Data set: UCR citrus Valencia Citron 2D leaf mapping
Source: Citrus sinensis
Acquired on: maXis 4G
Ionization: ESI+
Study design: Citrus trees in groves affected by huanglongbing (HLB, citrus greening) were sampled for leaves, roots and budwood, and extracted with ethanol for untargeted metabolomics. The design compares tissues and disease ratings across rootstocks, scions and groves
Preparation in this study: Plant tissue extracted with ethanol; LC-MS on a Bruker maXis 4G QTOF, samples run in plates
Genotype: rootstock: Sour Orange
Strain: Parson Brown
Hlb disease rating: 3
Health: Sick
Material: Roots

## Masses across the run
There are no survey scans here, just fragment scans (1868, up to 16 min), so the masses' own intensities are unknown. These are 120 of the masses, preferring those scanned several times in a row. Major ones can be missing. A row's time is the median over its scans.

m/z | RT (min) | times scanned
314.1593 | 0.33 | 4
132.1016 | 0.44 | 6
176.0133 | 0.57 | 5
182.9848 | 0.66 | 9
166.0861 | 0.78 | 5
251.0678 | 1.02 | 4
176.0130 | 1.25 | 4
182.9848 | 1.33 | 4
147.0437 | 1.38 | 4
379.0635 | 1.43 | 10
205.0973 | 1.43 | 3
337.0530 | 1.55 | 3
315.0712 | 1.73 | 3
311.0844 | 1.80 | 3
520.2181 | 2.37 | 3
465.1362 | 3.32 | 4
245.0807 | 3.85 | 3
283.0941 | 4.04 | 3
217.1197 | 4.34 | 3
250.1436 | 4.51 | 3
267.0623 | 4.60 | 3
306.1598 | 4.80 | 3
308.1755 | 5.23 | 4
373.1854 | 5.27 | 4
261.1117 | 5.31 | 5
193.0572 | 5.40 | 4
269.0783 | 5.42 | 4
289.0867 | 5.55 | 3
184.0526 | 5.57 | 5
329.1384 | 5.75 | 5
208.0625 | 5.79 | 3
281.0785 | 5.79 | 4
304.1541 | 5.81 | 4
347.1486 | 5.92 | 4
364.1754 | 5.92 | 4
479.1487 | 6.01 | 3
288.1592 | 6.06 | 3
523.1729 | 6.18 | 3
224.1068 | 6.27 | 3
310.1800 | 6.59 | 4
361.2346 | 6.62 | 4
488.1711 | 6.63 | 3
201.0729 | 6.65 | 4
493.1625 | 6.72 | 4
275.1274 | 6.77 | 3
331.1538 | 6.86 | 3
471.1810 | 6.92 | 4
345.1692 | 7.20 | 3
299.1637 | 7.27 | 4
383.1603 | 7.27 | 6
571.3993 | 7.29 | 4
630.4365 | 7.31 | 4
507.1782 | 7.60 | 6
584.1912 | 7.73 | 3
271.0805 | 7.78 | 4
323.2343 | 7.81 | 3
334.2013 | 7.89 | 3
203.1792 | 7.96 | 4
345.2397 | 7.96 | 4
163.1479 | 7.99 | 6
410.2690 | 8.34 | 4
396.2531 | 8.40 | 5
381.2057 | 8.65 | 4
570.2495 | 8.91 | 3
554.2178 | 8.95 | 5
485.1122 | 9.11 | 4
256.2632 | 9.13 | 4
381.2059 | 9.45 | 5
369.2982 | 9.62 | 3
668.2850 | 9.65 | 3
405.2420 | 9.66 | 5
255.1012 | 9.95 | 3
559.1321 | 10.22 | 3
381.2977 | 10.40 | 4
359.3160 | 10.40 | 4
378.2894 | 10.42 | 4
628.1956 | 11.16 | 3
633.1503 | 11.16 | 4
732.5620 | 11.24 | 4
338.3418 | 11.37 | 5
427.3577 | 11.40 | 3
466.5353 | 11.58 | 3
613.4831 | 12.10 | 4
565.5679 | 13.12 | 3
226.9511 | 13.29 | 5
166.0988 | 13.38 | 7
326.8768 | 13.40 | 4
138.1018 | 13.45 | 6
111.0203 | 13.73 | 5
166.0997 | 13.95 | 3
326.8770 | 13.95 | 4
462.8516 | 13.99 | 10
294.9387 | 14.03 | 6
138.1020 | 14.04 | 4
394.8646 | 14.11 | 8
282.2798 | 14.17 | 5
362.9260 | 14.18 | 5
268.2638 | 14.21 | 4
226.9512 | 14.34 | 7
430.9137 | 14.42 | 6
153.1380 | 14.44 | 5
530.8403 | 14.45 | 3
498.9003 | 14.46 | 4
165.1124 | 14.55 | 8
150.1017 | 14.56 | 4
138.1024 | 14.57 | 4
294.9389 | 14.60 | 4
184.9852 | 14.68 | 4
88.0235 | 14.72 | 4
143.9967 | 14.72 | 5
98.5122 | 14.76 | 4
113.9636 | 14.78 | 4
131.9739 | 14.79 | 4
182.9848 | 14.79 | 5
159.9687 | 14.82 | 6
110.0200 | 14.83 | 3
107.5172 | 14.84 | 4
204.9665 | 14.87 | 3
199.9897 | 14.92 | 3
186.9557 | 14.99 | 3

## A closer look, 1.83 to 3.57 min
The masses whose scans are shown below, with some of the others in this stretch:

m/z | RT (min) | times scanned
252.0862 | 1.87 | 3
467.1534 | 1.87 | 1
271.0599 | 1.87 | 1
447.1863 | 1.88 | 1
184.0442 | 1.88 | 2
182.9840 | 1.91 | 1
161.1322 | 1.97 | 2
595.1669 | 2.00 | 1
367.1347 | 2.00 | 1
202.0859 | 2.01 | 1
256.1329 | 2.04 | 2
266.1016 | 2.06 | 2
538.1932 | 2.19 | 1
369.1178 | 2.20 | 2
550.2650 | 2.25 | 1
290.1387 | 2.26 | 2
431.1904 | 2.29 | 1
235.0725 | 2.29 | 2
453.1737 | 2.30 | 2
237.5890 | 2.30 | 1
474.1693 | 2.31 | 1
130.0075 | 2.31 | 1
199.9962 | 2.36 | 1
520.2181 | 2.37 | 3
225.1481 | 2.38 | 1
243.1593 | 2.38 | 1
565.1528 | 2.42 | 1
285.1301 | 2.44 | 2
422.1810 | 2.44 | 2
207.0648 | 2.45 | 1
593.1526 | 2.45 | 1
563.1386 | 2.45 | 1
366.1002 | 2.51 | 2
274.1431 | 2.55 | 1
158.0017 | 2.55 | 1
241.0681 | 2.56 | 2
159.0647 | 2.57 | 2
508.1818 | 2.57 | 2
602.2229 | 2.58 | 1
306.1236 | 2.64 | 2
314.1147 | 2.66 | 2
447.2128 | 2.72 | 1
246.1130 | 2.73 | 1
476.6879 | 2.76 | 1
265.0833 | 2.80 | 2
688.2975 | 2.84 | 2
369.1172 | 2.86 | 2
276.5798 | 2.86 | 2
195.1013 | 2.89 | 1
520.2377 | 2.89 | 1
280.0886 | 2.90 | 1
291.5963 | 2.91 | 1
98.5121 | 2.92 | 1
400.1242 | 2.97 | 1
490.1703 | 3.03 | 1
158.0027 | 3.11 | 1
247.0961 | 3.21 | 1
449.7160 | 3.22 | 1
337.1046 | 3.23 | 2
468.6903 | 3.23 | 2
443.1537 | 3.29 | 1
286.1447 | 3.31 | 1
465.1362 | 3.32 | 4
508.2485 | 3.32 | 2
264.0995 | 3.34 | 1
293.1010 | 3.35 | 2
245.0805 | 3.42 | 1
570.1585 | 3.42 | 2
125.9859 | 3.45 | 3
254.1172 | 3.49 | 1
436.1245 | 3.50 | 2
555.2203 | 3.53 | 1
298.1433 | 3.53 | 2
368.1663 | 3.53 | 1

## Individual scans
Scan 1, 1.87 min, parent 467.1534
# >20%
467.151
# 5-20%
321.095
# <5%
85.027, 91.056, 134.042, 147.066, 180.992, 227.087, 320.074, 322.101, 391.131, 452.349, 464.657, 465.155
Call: Best ion formula, uncertain: C20H28NaO11+. A better scan would help confirm this.

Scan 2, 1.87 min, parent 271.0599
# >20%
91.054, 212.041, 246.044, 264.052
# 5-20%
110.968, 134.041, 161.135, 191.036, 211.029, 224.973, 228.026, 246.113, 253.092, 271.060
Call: Best ion formula, uncertain: C13H12NaO5+. Another ion of the same compound would help confirm this. Some main peaks are unassigned, so the spectrum may be mixed.

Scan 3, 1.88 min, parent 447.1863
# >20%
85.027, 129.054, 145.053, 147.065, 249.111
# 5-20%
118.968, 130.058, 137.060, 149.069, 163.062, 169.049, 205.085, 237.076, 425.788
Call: C20H31O11+; most likely C20H30O11 as [M+H]+. No structure assigned.
Annotated peaks: 85.027: C4H5O2+; 129.054: C6H9O3+; 137.060: C8H9O2+; 147.065: C6H11O4+; 169.049: C8H9O4+; 205.085: C12H13O3+; 237.076: C12H13O5+; 249.111: C14H17O4+

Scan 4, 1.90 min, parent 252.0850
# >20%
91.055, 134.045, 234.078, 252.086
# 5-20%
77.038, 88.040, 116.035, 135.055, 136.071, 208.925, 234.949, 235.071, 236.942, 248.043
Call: [M+H]+ of C12H13NO5, probably Phenylacetylaspartic acid, O=C(O)CC(NC(=O)Cc1ccccc1)C(=O)O.
Annotated peaks: 77.038: C6H5+ phenyl; 88.040: C3H6NO2+; 91.055: C7H7+ benzyl/tropylium; 116.035: C4H6NO3+; 134.045: C4H8NO4+ (*NC(CC(=O)O)C(=O)O); 234.078: C12H12NO4+; 252.086: precursor
Candidates for C12H13NO5 [M+H]+, with the chance of each: Phenylacetylaspartic acid, O=C(O)CC(NC(=O)Cc1ccccc1)C(=O)O: 84%; other: 16%

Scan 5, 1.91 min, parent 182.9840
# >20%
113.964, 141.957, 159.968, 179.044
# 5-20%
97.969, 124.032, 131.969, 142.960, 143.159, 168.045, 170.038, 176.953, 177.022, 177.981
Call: Likely inorganic or metal-containing ion. A better scan would help confirm this.

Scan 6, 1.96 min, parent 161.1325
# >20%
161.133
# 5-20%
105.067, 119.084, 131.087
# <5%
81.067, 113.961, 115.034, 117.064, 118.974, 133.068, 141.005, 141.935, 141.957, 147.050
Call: Best ion formula, uncertain: C12H17+.

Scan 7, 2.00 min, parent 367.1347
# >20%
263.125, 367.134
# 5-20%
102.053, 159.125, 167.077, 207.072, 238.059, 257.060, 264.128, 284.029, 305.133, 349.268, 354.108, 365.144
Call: Best ion formula, uncertain: C16H24NaO8+. A better scan would help confirm this.

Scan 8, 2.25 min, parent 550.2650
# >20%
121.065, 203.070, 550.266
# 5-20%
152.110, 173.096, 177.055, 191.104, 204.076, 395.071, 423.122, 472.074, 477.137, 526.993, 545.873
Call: Not annotated.

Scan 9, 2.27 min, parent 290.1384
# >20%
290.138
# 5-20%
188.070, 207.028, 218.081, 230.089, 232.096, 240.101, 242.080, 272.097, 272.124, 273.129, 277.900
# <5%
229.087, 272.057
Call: Best ion formula, uncertain: C16H20NO4+.

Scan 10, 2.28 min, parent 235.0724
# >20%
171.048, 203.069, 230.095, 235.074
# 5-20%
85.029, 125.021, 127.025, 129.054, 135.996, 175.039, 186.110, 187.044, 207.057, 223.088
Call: Fragments with one fitting formula: 85.029 C4H5O2+.

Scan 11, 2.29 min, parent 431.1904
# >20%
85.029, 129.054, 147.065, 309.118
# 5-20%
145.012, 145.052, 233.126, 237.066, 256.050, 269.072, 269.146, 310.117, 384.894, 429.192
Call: [M+H]+ of C20H30O10; a weak lead is 2-Phenylethyl D-rutinoside, CC1OC(OCC2OC(OCCc3ccccc3)C(O)C(O)C2O)C(O)C(O)C1O or something close to it. A better scan would help confirm this.
Annotated peaks: 85.029: C4H5O2+; 129.054: C6H9O3+; 145.012: C5H5O5+; 147.065: C6H11O4+; 309.118: C12H21O9+
Candidates for C20H30O10 [M+H]+, with the chance of each: 2-Phenylethyl D-rutinoside, CC1OC(OCC2OC(OCCc3ccccc3)C(O)C(O)C2O)C(O)C(O)C1O: 17%; other: 83%

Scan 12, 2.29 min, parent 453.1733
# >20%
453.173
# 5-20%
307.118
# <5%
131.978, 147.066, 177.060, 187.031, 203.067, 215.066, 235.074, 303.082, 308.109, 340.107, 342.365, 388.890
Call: Elutes with scan 11, and the two masses fit one molecule, C20H30O10, as [M+H]+ there and [M+Na]+ here. So this ion is probably C20H30NaO10+.

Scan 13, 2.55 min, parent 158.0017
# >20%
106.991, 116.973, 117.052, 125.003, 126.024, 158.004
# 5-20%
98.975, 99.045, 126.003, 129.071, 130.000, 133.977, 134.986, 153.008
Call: Likely inorganic or metal-containing ion. A better scan would help confirm this.

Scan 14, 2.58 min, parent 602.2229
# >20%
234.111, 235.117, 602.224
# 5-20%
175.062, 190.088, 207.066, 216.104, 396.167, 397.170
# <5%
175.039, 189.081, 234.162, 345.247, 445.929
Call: Best ion formula, uncertain: C30H36NO12+.
Annotated peaks: 175.039: C10H7O3+; 207.066: C11H11O4+; 234.111: C13H16NO3+; 396.167: C19H26NO8+; 602.224: precursor

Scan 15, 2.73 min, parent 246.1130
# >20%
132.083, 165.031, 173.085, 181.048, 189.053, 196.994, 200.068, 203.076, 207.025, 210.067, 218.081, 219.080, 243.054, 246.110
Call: Best ion formula, uncertain: C14H16NO3+.

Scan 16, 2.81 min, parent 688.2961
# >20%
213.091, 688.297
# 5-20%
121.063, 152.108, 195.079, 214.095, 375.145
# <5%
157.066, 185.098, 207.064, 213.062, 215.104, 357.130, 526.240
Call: Best ion formula, uncertain: C35H46NO13+.
Annotated peaks: 121.063: C8H9O+; 152.108: C9H14NO+; 185.098: C13H13O+; 195.079: C14H11O+; 213.091: C14H13O2+; 375.145: C20H23O7+; 688.297: precursor

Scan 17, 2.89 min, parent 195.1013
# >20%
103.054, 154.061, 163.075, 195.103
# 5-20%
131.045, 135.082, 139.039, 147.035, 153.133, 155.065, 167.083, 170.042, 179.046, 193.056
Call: C11H15O3+; most likely C11H14O3 as [M+H]+. No structure assigned. A better scan would help confirm this.
Annotated peaks: 103.054: C8H7+; 139.039: C7H7O3+; 163.075: C10H11O2+; 195.103: precursor
Candidates for C11H14O3 [M+H]+, with the chance of each: Methoxyeugenol, C=CCc1cc(OC)c(O)c(OC)c1: 28%; 2,5-Dimethoxy-4-(2-propenyl)phenol, C=CCc1cc(OC)c(O)cc1OC: 9%; 2,3-dimethoxy-4-prop-2-enylphenol, C=CCc1ccc(O)c(OC)c1OC: 5%; C=CCc1cc(O)c(OC)c(OC)c1: 5%; 2,4-dimethoxy-5-prop-2-enylphenol, C=CCc1cc(O)c(OC)cc1OC: 3%; other: 50%

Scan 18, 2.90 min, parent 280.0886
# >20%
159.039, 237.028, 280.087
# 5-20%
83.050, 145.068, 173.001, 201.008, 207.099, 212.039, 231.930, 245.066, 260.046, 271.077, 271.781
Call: Fragments with one fitting formula: 83.050 C5H7O+.

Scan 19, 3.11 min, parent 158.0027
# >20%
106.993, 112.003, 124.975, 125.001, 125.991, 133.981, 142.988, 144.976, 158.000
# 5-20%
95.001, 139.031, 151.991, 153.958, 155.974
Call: Likely inorganic or metal-containing ion. A better scan would help confirm this.

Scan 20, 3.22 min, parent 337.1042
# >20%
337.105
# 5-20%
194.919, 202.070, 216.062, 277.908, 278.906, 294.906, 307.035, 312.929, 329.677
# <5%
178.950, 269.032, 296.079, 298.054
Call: Best ion formula, uncertain: C20H17O5+. A better scan would help confirm this.

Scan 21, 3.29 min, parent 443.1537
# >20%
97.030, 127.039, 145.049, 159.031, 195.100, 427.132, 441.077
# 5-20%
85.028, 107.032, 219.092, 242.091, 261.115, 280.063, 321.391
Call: Best ion formula, uncertain: C20H27O11+.

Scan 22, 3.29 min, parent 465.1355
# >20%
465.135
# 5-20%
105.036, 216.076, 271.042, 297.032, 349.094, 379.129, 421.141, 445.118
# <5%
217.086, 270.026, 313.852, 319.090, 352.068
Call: Composition C20H26NaO11+; not identified further. A better scan would help confirm this.

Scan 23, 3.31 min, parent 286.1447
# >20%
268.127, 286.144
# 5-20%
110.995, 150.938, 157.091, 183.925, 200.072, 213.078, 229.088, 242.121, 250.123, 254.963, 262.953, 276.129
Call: Best ion formula, uncertain: C17H20NO3+.

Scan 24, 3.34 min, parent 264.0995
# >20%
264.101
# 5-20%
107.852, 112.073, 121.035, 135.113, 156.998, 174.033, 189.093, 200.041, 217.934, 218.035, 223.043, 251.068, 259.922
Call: Composition C15H15NNaO2+; not identified further. Another ion of the same compound would help confirm this.

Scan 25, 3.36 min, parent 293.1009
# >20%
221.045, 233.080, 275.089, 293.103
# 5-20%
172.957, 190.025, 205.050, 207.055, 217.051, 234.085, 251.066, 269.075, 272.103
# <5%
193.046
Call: C15H17O6+; most likely C15H16O6 as [M+H]+. No structure assigned.
Annotated peaks: 205.050: C11H9O4+; 217.051: C12H9O4+; 221.045: C11H9O5+; 233.080: C13H13O4+; 275.089: C15H15O5+; 293.103: precursor
Candidates for C15H16O6 [M+H]+, with the chance of each: Grandmarin, COc1cc2c(c3oc(=O)ccc13)C(O)C(O)C(C)(C)O2: 12%; COc1cc2ccc(=O)oc2c2c1OC(C)(C)C(O)C2O: 3%; other: 85%

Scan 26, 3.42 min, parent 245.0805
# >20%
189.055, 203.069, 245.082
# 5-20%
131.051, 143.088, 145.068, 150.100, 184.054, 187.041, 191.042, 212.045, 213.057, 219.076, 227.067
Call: Best ion formula, uncertain: C14H13O4+.
Annotated peaks: 189.055: C11H9O3+; 203.069: C12H11O3+; 245.082: precursor
Candidates, with the chance of each: Suberenone, COc1cc2oc(=O)ccc2cc1C=CC(C)=O as [M+H]+: 15%; 7-methoxy-8-[(E)-3-oxobut-1-enyl]chromen-2-one, COc1ccc2ccc(=O)oc2c1C=CC(C)=O as [M+H]+: 4%; Khellactone, CC1(C)Oc2ccc3ccc(=O)oc3c2C(O)C1O as [M+H-H2O]+: 3%; other: 78%

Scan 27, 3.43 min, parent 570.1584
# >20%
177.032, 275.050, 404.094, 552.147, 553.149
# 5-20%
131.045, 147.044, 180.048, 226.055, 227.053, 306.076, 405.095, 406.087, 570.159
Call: Precursor loses H2O to 552.147.

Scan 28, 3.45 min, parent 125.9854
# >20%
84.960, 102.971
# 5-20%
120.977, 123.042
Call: Likely calcium adduct ion: CaC3H4NO2+.

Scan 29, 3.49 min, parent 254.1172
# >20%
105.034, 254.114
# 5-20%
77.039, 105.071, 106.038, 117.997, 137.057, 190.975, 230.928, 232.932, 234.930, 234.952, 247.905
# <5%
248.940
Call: Best ion formula, uncertain: C16H16NO2+. A better scan would help confirm this.
Annotated peaks: 77.039: C6H5+; 105.034: C7H5O+; 105.071: C8H9+

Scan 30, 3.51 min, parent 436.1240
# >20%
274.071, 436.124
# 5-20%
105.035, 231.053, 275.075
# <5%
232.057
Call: C20H22NO10+; most likely C20H21NO10 as [M+H]+. No structure assigned.
Annotated peaks: 105.035: C7H5O+; 274.071: C14H12NO5+; 436.124: precursor

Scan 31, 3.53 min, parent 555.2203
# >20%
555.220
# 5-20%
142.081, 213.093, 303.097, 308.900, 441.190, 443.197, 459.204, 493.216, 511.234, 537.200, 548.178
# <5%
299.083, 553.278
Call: Best ion formula, uncertain: C28H36NaO10+.

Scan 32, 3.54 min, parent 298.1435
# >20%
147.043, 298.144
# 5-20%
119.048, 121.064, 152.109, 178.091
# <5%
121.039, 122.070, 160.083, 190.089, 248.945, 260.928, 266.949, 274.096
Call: Composition C18H20NO3+; not identified further. A better scan would help confirm this.
Annotated peaks: 119.048: C8H7O+; 121.064: C8H9O+; 147.043: C9H7O2+; 298.144: precursor

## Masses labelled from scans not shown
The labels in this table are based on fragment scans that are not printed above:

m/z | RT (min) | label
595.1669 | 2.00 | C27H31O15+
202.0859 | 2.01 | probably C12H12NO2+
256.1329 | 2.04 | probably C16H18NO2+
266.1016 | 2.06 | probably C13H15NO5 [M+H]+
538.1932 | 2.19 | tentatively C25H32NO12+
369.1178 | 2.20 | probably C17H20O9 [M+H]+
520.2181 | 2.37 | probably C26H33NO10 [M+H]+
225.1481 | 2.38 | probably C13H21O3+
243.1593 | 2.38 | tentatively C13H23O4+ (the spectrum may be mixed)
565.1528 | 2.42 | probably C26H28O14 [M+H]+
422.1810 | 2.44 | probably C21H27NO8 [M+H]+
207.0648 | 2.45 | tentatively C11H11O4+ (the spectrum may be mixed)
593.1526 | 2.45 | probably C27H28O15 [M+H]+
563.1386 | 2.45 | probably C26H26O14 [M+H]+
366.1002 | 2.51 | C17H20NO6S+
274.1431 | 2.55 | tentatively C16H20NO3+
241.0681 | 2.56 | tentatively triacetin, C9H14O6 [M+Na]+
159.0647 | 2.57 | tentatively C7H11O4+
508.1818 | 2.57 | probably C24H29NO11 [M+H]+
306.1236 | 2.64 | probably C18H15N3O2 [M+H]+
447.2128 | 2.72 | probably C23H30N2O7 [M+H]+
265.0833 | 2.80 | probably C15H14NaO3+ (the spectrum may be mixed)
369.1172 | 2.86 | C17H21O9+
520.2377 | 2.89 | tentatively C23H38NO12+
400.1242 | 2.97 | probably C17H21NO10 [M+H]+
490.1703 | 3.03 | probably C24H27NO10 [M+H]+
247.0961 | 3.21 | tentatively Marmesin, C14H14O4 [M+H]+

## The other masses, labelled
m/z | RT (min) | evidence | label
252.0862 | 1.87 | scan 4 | likely Phenylacetylaspartic acid, C12H13NO5 [M+H]+
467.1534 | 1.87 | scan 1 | tentatively C20H28NaO11+
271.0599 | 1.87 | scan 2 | tentatively C13H12NaO5+ (the spectrum may be mixed)
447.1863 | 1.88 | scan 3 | probably C20H30O11 [M+H]+
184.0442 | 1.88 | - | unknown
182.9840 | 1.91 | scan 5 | probably an inorganic or metal-containing ion
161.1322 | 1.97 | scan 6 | tentatively C12H17+
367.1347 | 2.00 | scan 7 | tentatively C16H24NaO8+
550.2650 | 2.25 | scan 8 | unknown
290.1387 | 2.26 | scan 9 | tentatively C16H20NO4+
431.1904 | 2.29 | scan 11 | tentatively 2-Phenylethyl D-rutinoside or an isomer, C20H30O10 [M+H]+
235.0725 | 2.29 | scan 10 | unknown
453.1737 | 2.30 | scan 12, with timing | probably [M+Na]+ of the molecule that gives 431.1904 (tentatively 2-Phenylethyl D-rutinoside or an isomer)
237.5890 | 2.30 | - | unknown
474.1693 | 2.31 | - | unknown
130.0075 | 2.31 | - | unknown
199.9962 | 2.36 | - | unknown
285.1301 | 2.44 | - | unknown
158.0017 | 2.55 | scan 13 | probably an inorganic or metal-containing ion
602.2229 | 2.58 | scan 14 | tentatively C30H36NO12+
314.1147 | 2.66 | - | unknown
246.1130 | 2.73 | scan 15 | tentatively C14H16NO3+
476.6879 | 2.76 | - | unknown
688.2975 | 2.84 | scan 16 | tentatively C35H46NO13+
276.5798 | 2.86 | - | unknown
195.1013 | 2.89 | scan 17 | probably C11H14O3 [M+H]+
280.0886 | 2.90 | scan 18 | unknown
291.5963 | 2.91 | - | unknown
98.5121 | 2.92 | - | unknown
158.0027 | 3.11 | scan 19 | probably an inorganic or metal-containing ion
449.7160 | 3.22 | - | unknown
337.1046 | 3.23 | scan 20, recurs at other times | tentatively C20H17O5+ (perhaps background, or a peak's tail)
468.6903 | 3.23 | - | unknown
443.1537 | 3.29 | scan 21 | tentatively C20H27O11+
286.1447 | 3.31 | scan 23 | tentatively C17H20NO3+
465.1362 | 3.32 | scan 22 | probably C20H26NaO11+
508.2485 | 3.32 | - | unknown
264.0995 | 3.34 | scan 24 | probably C15H15NNaO2+
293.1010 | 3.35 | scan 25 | probably C15H16O6 [M+H]+
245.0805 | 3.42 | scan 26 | tentatively C14H13O4+
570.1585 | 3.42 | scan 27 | unknown
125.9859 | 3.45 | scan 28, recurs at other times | probably a calcium adduct ion (perhaps background, or a peak's tail)
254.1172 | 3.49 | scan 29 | tentatively C16H16NO2+
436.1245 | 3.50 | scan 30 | probably C20H21NO10 [M+H]+
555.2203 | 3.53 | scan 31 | tentatively C28H36NaO10+
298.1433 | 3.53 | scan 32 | probably C18H20NO3+
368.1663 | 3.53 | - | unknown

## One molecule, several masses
- At 2.29 min, 2 masses probably come from one molecule, tentatively 2-Phenylethyl D-rutinoside or an isomer (C20H30O10): 431.1904 [M+H]+ and 453.1737 [M+Na]+.